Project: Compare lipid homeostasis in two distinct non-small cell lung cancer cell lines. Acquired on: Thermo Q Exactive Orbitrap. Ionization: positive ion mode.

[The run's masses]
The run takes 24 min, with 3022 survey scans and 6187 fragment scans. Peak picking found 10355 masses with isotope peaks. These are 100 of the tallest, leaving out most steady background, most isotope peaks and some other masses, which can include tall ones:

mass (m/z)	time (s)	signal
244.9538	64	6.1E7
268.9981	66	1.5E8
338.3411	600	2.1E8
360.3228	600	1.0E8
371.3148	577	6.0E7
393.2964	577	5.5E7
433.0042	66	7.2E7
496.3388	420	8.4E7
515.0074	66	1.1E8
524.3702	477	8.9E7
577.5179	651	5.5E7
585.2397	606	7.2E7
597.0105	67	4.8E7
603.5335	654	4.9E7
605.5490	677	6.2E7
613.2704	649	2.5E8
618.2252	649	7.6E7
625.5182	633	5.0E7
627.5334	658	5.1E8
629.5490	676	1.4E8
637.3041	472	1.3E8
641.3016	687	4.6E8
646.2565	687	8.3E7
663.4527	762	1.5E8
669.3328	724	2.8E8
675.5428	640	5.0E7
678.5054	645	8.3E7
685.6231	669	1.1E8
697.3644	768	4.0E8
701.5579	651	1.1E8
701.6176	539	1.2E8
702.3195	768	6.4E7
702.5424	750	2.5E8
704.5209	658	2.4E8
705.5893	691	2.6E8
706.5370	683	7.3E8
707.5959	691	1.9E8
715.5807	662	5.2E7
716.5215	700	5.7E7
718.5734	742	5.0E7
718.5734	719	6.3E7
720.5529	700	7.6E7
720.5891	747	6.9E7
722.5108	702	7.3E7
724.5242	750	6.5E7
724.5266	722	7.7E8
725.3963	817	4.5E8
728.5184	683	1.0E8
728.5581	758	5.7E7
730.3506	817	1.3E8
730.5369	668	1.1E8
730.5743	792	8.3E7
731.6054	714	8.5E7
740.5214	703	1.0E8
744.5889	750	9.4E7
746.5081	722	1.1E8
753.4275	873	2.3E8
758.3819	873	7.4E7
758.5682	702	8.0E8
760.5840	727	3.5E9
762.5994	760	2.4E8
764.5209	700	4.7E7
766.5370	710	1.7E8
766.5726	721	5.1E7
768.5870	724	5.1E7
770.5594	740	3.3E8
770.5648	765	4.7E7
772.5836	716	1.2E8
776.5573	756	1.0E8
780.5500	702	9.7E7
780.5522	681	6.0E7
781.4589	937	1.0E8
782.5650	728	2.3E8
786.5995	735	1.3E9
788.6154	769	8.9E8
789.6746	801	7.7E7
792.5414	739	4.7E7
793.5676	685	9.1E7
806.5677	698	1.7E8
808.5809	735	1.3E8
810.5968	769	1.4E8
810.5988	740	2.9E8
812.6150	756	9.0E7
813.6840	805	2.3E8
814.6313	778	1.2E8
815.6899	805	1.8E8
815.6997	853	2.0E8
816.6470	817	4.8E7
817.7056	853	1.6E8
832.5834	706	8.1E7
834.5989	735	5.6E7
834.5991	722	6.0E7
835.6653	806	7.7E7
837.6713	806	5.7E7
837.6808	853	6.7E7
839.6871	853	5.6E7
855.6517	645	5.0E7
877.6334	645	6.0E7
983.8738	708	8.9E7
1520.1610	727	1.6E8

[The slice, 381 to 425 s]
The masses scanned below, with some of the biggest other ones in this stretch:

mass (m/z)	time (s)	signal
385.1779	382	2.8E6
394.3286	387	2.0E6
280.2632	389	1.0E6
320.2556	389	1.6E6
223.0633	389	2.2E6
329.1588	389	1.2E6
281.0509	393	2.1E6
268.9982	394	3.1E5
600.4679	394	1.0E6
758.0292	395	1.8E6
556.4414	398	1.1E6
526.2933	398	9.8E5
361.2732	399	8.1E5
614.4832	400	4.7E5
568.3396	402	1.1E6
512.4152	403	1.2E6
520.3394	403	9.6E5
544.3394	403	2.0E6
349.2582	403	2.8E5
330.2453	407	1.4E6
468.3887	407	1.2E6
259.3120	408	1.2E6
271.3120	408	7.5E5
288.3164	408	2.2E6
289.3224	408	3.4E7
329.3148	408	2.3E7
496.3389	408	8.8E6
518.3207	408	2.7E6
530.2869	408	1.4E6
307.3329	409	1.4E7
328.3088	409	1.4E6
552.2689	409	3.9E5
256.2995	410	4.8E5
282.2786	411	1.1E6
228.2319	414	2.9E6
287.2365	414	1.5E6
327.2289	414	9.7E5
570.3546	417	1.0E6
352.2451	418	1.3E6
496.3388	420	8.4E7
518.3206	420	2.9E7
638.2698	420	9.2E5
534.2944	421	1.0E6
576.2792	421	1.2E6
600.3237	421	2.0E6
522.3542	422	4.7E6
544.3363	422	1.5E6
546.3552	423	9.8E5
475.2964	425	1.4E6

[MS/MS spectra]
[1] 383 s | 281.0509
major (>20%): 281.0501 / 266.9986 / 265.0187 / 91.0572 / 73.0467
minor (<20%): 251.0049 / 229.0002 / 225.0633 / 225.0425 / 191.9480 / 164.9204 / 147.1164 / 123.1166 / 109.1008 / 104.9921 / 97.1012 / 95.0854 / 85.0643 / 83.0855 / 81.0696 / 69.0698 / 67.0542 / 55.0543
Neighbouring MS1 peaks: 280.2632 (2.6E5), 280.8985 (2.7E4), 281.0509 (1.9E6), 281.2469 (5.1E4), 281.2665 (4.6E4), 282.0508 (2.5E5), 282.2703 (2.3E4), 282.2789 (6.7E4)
Reads as siloxane background ion. Confidence 0.95.

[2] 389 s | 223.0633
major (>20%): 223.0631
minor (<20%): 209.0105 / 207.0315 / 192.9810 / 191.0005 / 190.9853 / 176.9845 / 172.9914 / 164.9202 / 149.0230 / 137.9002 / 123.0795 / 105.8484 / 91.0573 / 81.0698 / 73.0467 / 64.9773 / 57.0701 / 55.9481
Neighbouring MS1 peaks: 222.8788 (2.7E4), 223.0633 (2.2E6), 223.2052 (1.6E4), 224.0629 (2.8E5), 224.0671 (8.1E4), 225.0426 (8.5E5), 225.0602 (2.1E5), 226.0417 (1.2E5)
Reads as siloxane background ion. Confidence 0.95.

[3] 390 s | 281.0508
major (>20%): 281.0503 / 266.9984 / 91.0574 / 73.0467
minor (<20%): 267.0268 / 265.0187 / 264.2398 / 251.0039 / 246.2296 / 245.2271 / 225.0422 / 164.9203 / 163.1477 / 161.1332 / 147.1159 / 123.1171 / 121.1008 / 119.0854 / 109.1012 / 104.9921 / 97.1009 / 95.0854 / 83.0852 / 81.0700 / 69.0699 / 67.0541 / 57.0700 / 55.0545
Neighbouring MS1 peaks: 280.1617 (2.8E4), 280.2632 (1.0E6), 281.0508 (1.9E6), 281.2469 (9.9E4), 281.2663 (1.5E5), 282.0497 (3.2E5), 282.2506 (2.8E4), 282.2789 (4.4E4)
Reads as siloxane background ion. Confidence 0.95.

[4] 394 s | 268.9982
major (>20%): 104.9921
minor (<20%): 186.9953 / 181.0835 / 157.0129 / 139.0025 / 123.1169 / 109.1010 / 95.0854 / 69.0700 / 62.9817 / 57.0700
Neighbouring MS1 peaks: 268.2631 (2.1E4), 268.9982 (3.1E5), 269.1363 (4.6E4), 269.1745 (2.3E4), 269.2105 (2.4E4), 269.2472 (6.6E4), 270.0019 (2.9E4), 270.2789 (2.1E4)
Likely salt cluster ion: C6H9O6Na4+. Confidence 0.97.

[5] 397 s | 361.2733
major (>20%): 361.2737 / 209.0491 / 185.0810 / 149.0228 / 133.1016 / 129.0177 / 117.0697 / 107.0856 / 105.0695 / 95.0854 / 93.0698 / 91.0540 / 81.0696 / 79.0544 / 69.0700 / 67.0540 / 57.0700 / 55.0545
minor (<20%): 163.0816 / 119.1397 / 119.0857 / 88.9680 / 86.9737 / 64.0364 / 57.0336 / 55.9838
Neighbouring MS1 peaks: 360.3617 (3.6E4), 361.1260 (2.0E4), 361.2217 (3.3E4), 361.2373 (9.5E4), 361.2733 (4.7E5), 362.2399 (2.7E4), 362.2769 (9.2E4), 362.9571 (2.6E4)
Ion C23H37O3+, likely [M+H]+ of C23H36O3; structure open. Confidence 0.82.
Structure candidates for C23H36O3 [M+H]+, most likely first: O-Arachidonoyl Glycidol, CCCCCC=CCC=CCC=CCC=CCCCC(=O)OCC1CO1: 0.06; propanoyl (5Z,8Z,11Z,14Z)-icosa-5,8,11,14-tetraenoate, CCCCCC=CCC=CCC=CCC=CCCCC(=O)OC(=O)CC: 0.06; not listed: 0.88
Peaks: m/z 55.0545 C4H7+; m/z 57.0336 C3H5O+; m/z 57.0700 C4H9+; m/z 67.0540 C5H7+; m/z 69.0700 C5H9+; m/z 79.0544 C6H7+; m/z 81.0696 C6H9+; m/z 91.0540 C7H7+; m/z 93.0698 C7H9+; m/z 95.0854 C7H11+; m/z 105.0695 C8H9+; m/z 107.0856 C8H11+; m/z 117.0697 C9H9+; m/z 119.0857 C9H11+; m/z 133.1016 C10H13+; m/z 149.0228 C8H5O3+; m/z 361.2737 C23H37O3+ (precursor)

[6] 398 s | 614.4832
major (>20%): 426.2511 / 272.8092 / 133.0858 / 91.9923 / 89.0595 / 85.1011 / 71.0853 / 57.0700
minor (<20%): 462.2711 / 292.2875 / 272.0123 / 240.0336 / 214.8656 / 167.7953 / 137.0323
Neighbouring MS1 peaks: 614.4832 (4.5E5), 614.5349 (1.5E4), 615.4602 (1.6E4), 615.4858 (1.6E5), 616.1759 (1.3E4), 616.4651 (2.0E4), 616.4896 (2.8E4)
[M+NH4]+ of C31H64O10; a weak lead is CCCCCCCCCCCCCOCCOCCOCCOCCOCCOCCOCCOCCOCCO or something close to it. Confidence 0.52. Likely class: Organooxygen compounds.
Structure candidates for C31H64O10 [M+NH4]+, most likely first: CCCCCCCCCCCCCOCCOCCOCCOCCOCCOCCOCCOCCOCCO: 0.39; not listed: 0.61
Peaks: m/z 57.0700 C4H9+; m/z 71.0853 C5H11+; m/z 85.1011 C6H13+; m/z 89.0595 C4H9O2+; m/z 133.0858 C6H13O3+

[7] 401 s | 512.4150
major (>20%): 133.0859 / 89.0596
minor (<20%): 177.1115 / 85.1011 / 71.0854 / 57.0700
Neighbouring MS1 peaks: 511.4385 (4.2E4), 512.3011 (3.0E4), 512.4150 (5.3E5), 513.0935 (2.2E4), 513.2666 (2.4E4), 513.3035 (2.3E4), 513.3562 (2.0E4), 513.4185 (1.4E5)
[M+NH4]+ of C26H54O8; a weak lead is Dodecylheptaglycol, CCCCCCCCCCCCOCCOCCOCCOCCOCCOCCOCCO or something close to it. Confidence 0.52. Likely class: Organooxygen compounds.
Structure candidates for C26H54O8 [M+NH4]+, most likely first: Dodecylheptaglycol, CCCCCCCCCCCCOCCOCCOCCOCCOCCOCCOCCO: 0.39; not listed: 0.61
Peaks: m/z 57.0700 C4H9+; m/z 71.0854 C5H11+; m/z 85.1011 C6H13+; m/z 89.0596 C4H9O2+; m/z 133.0859 C6H13O3+; m/z 177.1115 C8H17O4+

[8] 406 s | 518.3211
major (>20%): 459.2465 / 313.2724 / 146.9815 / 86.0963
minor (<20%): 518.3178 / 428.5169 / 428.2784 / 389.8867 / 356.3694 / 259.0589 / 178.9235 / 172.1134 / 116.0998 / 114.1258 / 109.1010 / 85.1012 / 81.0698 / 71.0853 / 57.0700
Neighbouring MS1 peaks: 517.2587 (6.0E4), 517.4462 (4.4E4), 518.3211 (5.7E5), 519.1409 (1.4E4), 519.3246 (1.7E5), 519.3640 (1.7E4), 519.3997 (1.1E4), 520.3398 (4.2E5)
Likely the lipid LPC 16:0 (C24H50NO7P, [M+Na]+). Confidence 0.70.
Peaks: m/z 57.0700 C4H9+; m/z 71.0853 C5H11+; m/z 81.0698 C6H9+; m/z 85.1012 C6H13+; m/z 86.0963 C5H12N+; m/z 109.1010 C8H13+; m/z 146.9815 C2H5NaO4P+; m/z 313.2724 C19H37O3+; m/z 459.2465 C21H41NaO7P+; m/z 518.3178 C24H50NNaO7P+ (precursor)

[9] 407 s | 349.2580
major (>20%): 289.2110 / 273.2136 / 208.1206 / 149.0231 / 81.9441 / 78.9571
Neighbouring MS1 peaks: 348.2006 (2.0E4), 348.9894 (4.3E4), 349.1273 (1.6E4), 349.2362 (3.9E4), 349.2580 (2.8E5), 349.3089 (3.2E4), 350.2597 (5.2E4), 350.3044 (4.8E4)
Tentative composition C18H37O6+. Some main peaks are unassigned, so the spectrum may be mixed.

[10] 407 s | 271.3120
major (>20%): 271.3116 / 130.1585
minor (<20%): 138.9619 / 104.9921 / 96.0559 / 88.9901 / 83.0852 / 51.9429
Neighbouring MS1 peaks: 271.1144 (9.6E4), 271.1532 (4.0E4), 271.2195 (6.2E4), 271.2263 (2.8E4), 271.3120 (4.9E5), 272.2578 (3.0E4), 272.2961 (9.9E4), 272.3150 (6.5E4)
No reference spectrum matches. No formula scored well. Fragments with one fitting formula: 130.1585 C8H20N+.

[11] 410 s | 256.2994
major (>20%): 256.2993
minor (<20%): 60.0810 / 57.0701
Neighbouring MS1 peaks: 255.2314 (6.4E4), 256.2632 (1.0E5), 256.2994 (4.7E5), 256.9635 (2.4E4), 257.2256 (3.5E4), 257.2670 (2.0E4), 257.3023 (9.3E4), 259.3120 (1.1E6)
[M]+ of C17H38N; probably Trimethyltetradecylammonium, CCCCCCCCCCCCCC[N+](C)(C)C or a near isomer. Confidence 0.82. Likely class: Organonitrogen compounds.
Peaks: m/z 57.0701 C4H9+; m/z 60.0810 C3H10N+; m/z 256.2993 C17H38N+ (precursor)

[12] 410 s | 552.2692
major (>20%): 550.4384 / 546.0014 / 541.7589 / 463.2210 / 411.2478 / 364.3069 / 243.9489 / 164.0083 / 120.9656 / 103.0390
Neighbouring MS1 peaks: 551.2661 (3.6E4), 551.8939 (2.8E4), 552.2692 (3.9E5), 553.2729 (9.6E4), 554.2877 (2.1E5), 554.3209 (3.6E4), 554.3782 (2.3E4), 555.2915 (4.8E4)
The ion is C26H44NNaO8P+. This ion alone may not settle the call.

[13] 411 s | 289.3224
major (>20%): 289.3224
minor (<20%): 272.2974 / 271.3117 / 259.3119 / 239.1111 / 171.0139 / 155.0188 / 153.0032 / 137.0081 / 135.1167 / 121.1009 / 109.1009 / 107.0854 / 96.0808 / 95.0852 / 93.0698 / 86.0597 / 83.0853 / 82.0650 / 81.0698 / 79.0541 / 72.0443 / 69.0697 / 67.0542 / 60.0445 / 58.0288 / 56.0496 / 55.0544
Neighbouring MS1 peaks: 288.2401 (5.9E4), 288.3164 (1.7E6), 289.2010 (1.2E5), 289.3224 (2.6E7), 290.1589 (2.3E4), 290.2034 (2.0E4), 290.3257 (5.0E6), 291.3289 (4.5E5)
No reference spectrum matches. No formula scored well. Losses from the precursor: H2O to 271.3117, CH2O to 259.3119. Fragments with one fitting formula: 86.0597 C4H8NO+, 83.0853 C6H11+, 82.0650 C5H8N+, 81.0698 C6H9+, 79.0541 C6H7+, 72.0443 C3H6NO+, 69.0697 C5H9+, 67.0542 C5H7+, 60.0445 C2H6NO+, 58.0288 C2H4NO+, 56.0496 C3H6N+, 55.0544 C4H7+.

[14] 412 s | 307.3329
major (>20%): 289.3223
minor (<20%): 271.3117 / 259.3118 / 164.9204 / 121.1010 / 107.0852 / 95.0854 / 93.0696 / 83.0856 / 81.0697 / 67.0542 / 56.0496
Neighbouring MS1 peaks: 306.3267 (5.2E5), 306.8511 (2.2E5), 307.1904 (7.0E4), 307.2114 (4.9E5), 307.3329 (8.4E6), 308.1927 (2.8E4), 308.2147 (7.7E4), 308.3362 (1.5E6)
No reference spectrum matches. No formula scored well. Losses from the precursor: H2O to 289.3223, 2 H2O to 271.3117. Fragments with one fitting formula: 56.0496 C3H6N+.

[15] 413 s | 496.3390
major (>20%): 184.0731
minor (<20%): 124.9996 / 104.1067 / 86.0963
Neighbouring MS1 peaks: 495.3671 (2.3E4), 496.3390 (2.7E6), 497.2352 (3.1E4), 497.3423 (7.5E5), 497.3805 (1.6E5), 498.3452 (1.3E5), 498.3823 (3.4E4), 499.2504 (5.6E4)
Comes out with scan 8, and the two masses fit one molecule, C24H50NO7P, as [M+Na]+ there and [M+H]+ here. Fragments are those of a lysophosphatidylcholine. Mass fits LPC 16:0, C24H50NO7P, as [M+H]+.
Peaks: m/z 86.0963 C5H12N+; m/z 104.1067 C5H14NO+; m/z 184.0731 C5H15NO4P+

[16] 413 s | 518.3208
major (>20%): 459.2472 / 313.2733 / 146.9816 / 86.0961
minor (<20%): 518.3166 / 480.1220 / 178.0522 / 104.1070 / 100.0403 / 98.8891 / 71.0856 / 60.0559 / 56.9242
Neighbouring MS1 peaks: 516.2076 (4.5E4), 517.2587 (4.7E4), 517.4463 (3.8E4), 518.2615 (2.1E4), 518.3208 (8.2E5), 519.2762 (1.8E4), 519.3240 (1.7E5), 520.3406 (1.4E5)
A weak lead: LPC 16:0, C24H50NO7P, [M+Na]+. Confidence 0.62.
Peaks: m/z 71.0856 C5H11+; m/z 86.0961 C5H12N+; m/z 104.1070 C5H14NO+; m/z 146.9816 C2H5NaO4P+; m/z 313.2733 C19H37O3+; m/z 459.2472 C21H41NaO7P+; m/z 518.3166 C24H50NNaO7P+ (precursor)

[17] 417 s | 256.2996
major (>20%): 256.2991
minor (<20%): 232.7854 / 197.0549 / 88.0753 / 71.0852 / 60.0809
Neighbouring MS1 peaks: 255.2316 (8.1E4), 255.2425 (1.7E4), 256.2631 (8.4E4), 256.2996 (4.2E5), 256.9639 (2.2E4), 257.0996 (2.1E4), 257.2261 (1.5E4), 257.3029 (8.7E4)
The ion is C17H38N+.

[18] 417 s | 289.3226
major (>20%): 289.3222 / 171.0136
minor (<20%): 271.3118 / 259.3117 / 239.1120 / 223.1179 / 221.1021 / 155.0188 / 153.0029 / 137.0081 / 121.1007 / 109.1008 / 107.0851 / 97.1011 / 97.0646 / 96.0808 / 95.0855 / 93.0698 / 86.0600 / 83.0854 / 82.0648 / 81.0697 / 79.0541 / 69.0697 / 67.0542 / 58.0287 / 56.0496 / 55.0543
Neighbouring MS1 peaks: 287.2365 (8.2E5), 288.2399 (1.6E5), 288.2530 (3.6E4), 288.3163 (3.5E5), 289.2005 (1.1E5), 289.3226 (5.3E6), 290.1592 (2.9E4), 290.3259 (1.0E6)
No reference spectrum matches. No formula scored well. Losses from the precursor: H2O to 271.3118, CH2O to 259.3117. Fragments with one fitting formula: 81.0697 C6H9+, 79.0541 C6H7+, 67.0542 C5H7+, 56.0496 C3H6N+.

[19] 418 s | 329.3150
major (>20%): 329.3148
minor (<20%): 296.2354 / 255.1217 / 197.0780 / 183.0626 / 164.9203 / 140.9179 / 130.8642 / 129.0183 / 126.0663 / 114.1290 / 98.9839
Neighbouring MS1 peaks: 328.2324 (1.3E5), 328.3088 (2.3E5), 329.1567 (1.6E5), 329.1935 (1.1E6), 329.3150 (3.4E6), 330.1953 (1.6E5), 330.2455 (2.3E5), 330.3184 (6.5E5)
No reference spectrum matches. No formula scored well. Fragments with one fitting formula: 129.0183 C5H5O4+, 126.0663 C5H8N3O+.

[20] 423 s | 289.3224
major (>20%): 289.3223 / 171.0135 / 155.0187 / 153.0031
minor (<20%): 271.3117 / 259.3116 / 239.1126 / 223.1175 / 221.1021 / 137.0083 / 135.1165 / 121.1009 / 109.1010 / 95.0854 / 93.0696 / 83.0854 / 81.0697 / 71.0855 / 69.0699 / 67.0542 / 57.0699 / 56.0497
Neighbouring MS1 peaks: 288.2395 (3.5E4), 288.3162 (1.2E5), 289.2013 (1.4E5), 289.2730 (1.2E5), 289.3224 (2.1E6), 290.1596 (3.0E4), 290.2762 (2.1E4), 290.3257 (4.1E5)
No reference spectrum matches. No formula scored well. Losses from the precursor: H2O to 271.3117, CH2O to 259.3116. Fragments with one fitting formula: 56.0497 C3H6N+.

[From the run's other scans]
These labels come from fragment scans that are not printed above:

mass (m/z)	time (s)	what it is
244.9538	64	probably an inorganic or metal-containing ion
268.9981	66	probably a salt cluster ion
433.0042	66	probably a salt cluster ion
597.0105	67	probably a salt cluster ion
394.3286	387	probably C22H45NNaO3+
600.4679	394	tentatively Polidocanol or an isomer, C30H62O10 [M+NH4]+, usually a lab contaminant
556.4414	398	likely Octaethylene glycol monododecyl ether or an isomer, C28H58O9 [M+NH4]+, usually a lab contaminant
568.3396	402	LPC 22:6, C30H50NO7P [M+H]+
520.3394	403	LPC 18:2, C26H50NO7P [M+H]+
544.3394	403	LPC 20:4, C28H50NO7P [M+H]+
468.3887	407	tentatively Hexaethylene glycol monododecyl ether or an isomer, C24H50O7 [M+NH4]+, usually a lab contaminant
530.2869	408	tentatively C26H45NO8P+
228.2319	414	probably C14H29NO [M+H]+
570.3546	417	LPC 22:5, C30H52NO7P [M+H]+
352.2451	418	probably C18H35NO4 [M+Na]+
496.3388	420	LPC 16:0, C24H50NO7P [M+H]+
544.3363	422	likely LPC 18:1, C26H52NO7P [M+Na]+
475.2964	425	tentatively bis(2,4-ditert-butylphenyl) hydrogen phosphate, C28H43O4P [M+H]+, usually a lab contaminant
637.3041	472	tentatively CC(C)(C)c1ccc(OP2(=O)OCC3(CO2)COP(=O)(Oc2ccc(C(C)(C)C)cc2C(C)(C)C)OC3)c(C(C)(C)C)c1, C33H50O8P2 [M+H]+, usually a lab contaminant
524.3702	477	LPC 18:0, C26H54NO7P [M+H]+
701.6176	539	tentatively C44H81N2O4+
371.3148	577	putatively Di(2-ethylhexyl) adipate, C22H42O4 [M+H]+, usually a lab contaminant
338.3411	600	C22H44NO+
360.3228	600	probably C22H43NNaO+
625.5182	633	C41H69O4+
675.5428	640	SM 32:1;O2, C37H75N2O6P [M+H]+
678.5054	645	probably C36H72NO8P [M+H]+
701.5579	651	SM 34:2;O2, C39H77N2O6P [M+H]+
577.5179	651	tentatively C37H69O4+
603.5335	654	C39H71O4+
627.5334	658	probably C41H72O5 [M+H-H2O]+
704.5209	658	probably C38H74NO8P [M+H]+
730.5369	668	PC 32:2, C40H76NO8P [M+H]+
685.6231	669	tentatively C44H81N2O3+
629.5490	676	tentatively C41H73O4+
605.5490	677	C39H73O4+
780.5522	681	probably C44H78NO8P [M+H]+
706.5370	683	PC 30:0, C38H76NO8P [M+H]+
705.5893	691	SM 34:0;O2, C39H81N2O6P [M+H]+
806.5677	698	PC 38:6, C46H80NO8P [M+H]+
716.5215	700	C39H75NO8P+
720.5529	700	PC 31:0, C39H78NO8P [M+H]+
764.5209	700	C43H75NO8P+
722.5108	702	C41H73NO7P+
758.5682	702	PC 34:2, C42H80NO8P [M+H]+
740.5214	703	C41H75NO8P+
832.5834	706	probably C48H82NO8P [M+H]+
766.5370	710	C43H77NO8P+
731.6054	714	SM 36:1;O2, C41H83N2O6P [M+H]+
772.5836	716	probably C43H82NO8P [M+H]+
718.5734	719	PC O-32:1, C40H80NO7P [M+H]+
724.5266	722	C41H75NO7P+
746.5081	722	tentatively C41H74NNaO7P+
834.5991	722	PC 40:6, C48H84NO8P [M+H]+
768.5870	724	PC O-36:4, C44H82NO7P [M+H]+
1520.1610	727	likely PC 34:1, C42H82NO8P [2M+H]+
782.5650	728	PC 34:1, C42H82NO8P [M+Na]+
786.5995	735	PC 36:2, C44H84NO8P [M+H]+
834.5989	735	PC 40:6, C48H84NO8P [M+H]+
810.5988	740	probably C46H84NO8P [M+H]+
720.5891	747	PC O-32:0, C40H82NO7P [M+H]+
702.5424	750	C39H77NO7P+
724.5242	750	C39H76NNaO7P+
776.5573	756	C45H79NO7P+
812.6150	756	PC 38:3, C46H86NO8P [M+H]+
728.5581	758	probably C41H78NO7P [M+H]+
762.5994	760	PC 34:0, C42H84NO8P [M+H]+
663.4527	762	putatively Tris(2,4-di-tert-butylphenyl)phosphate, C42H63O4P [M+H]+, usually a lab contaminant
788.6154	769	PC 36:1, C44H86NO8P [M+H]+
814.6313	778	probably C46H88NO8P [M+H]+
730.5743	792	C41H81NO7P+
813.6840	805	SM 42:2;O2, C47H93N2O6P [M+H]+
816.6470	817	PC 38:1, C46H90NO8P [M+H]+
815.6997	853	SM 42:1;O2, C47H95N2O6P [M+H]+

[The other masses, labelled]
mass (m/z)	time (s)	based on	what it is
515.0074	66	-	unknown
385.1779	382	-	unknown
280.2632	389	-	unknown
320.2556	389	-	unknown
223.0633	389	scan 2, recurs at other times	probably a siloxane background ion (perhaps background, or a peak's tail)
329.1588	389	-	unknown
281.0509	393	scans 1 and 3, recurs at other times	probably a siloxane background ion (perhaps background, or a peak's tail)
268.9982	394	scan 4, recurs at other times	probably a salt cluster ion (perhaps background, or a peak's tail)
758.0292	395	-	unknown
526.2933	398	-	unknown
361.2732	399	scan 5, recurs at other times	probably C23H36O3 [M+H]+ (perhaps background, or a peak's tail)
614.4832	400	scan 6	tentatively CCCCCCCCCCCCCOCCOCCOCCOCCOCCOCCOCCOCCOCCO or an isomer, C31H64O10 [M+NH4]+, usually a lab contaminant
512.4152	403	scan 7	tentatively Dodecylheptaglycol or an isomer, C26H54O8 [M+NH4]+, usually a lab contaminant
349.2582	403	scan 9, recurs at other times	tentatively C18H37O6+ (the spectrum may be mixed) (perhaps background, or a peak's tail)
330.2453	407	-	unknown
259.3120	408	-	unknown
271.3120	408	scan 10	unknown
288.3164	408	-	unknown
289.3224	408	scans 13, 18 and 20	unknown
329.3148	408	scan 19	unknown
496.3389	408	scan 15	LPC 16:0, C24H50NO7P [M+H]+
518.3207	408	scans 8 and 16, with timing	probably [M+Na]+ of the molecule that gives 496.3389 (LPC 16:0)
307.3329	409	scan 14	unknown
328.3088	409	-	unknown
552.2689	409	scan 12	probably C26H44NNaO8P+
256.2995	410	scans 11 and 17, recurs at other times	likely Trimethyltetradecylammonium or an isomer, C17H38N [M]+, usually a lab contaminant (perhaps background, or a peak's tail)
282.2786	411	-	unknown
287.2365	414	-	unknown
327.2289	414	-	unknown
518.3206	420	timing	probably [M+Na]+ of the molecule that gives 496.3388 (LPC 16:0)
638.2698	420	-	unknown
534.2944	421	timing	probably [M+K]+ of the molecule that gives 496.3388 (LPC 16:0)
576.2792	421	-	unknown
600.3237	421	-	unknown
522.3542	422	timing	probably [M+H]+ of the molecule that gives 544.3363 (likely LPC 18:1)
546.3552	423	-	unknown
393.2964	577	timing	probably [M+Na]+ of the molecule that gives 371.3148 (putatively Di(2-ethylhexyl) adipate), usually a lab contaminant
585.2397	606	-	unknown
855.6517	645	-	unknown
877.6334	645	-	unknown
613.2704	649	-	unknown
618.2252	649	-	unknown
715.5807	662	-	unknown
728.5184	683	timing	probably [M+Na]+ of the molecule that gives 706.5370 (PC 30:0)
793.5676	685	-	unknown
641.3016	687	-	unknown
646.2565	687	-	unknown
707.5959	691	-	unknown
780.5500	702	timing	probably [M+Na]+ of the molecule that gives 758.5682 (PC 34:2)
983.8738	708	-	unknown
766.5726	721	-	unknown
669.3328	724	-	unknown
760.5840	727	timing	probably [M+H]+ of the molecule that gives 782.5650 (PC 34:1)
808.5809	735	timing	probably [M+Na]+ of the molecule that gives 786.5995 (PC 36:2)
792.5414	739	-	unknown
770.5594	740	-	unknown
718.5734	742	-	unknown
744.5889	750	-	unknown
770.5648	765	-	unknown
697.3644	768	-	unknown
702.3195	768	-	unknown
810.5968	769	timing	probably [M+Na]+ of the molecule that gives 788.6154 (PC 36:1)
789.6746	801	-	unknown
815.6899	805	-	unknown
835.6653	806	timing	probably [M+Na]+ of the molecule that gives 813.6840 (SM 42:2;O2)
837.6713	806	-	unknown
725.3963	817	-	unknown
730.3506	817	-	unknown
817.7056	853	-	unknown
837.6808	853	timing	probably [M+Na]+ of the molecule that gives 815.6997 (SM 42:1;O2)
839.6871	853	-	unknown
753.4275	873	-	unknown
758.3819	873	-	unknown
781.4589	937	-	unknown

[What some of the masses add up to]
- At 408 s, 2 masses probably come from one molecule, LPC 16:0 (C24H50NO7P): 496.3389 [M+H]+ and 518.3207 [M+Na]+.
- At 420 s, 3 masses probably come from one molecule, LPC 16:0 (C24H50NO7P): 496.3388 [M+H]+, 518.3206 [M+Na]+ and 534.2944 [M+K]+.
- At 422 s, 2 masses probably come from one molecule, likely LPC 18:1 (C26H52NO7P): 544.3363 [M+Na]+ and 522.3542 [M+H]+.
- At 577 s, 2 masses probably come from one molecule, putatively Di(2-ethylhexyl) adipate (C22H42O4), usually a lab contaminant: 371.3148 [M+H]+ and 393.2964 [M+Na]+.
- At 683 s, 2 masses probably come from one molecule, PC 30:0 (C38H76NO8P): 706.5370 [M+H]+ and 728.5184 [M+Na]+.
- At 702 s, 2 masses probably come from one molecule, PC 34:2 (C42H80NO8P): 758.5682 [M+H]+ and 780.5500 [M+Na]+.
- At 728 s, 2 masses probably come from one molecule, PC 34:1 (C42H82NO8P): 782.5650 [M+Na]+ and 760.5840 [M+H]+.
- At 735 s, 2 masses probably come from one molecule, PC 36:2 (C44H84NO8P): 786.5995 [M+H]+ and 808.5809 [M+Na]+.
- At 769 s, 2 masses probably come from one molecule, PC 36:1 (C44H86NO8P): 788.6154 [M+H]+ and 810.5968 [M+Na]+.
- At 805 s, 2 masses probably come from one molecule, SM 42:2;O2 (C47H93N2O6P): 813.6840 [M+H]+ and 835.6653 [M+Na]+.
- At 853 s, 2 masses probably come from one molecule, SM 42:1;O2 (C47H95N2O6P): 815.6997 [M+H]+ and 837.6808 [M+Na]+.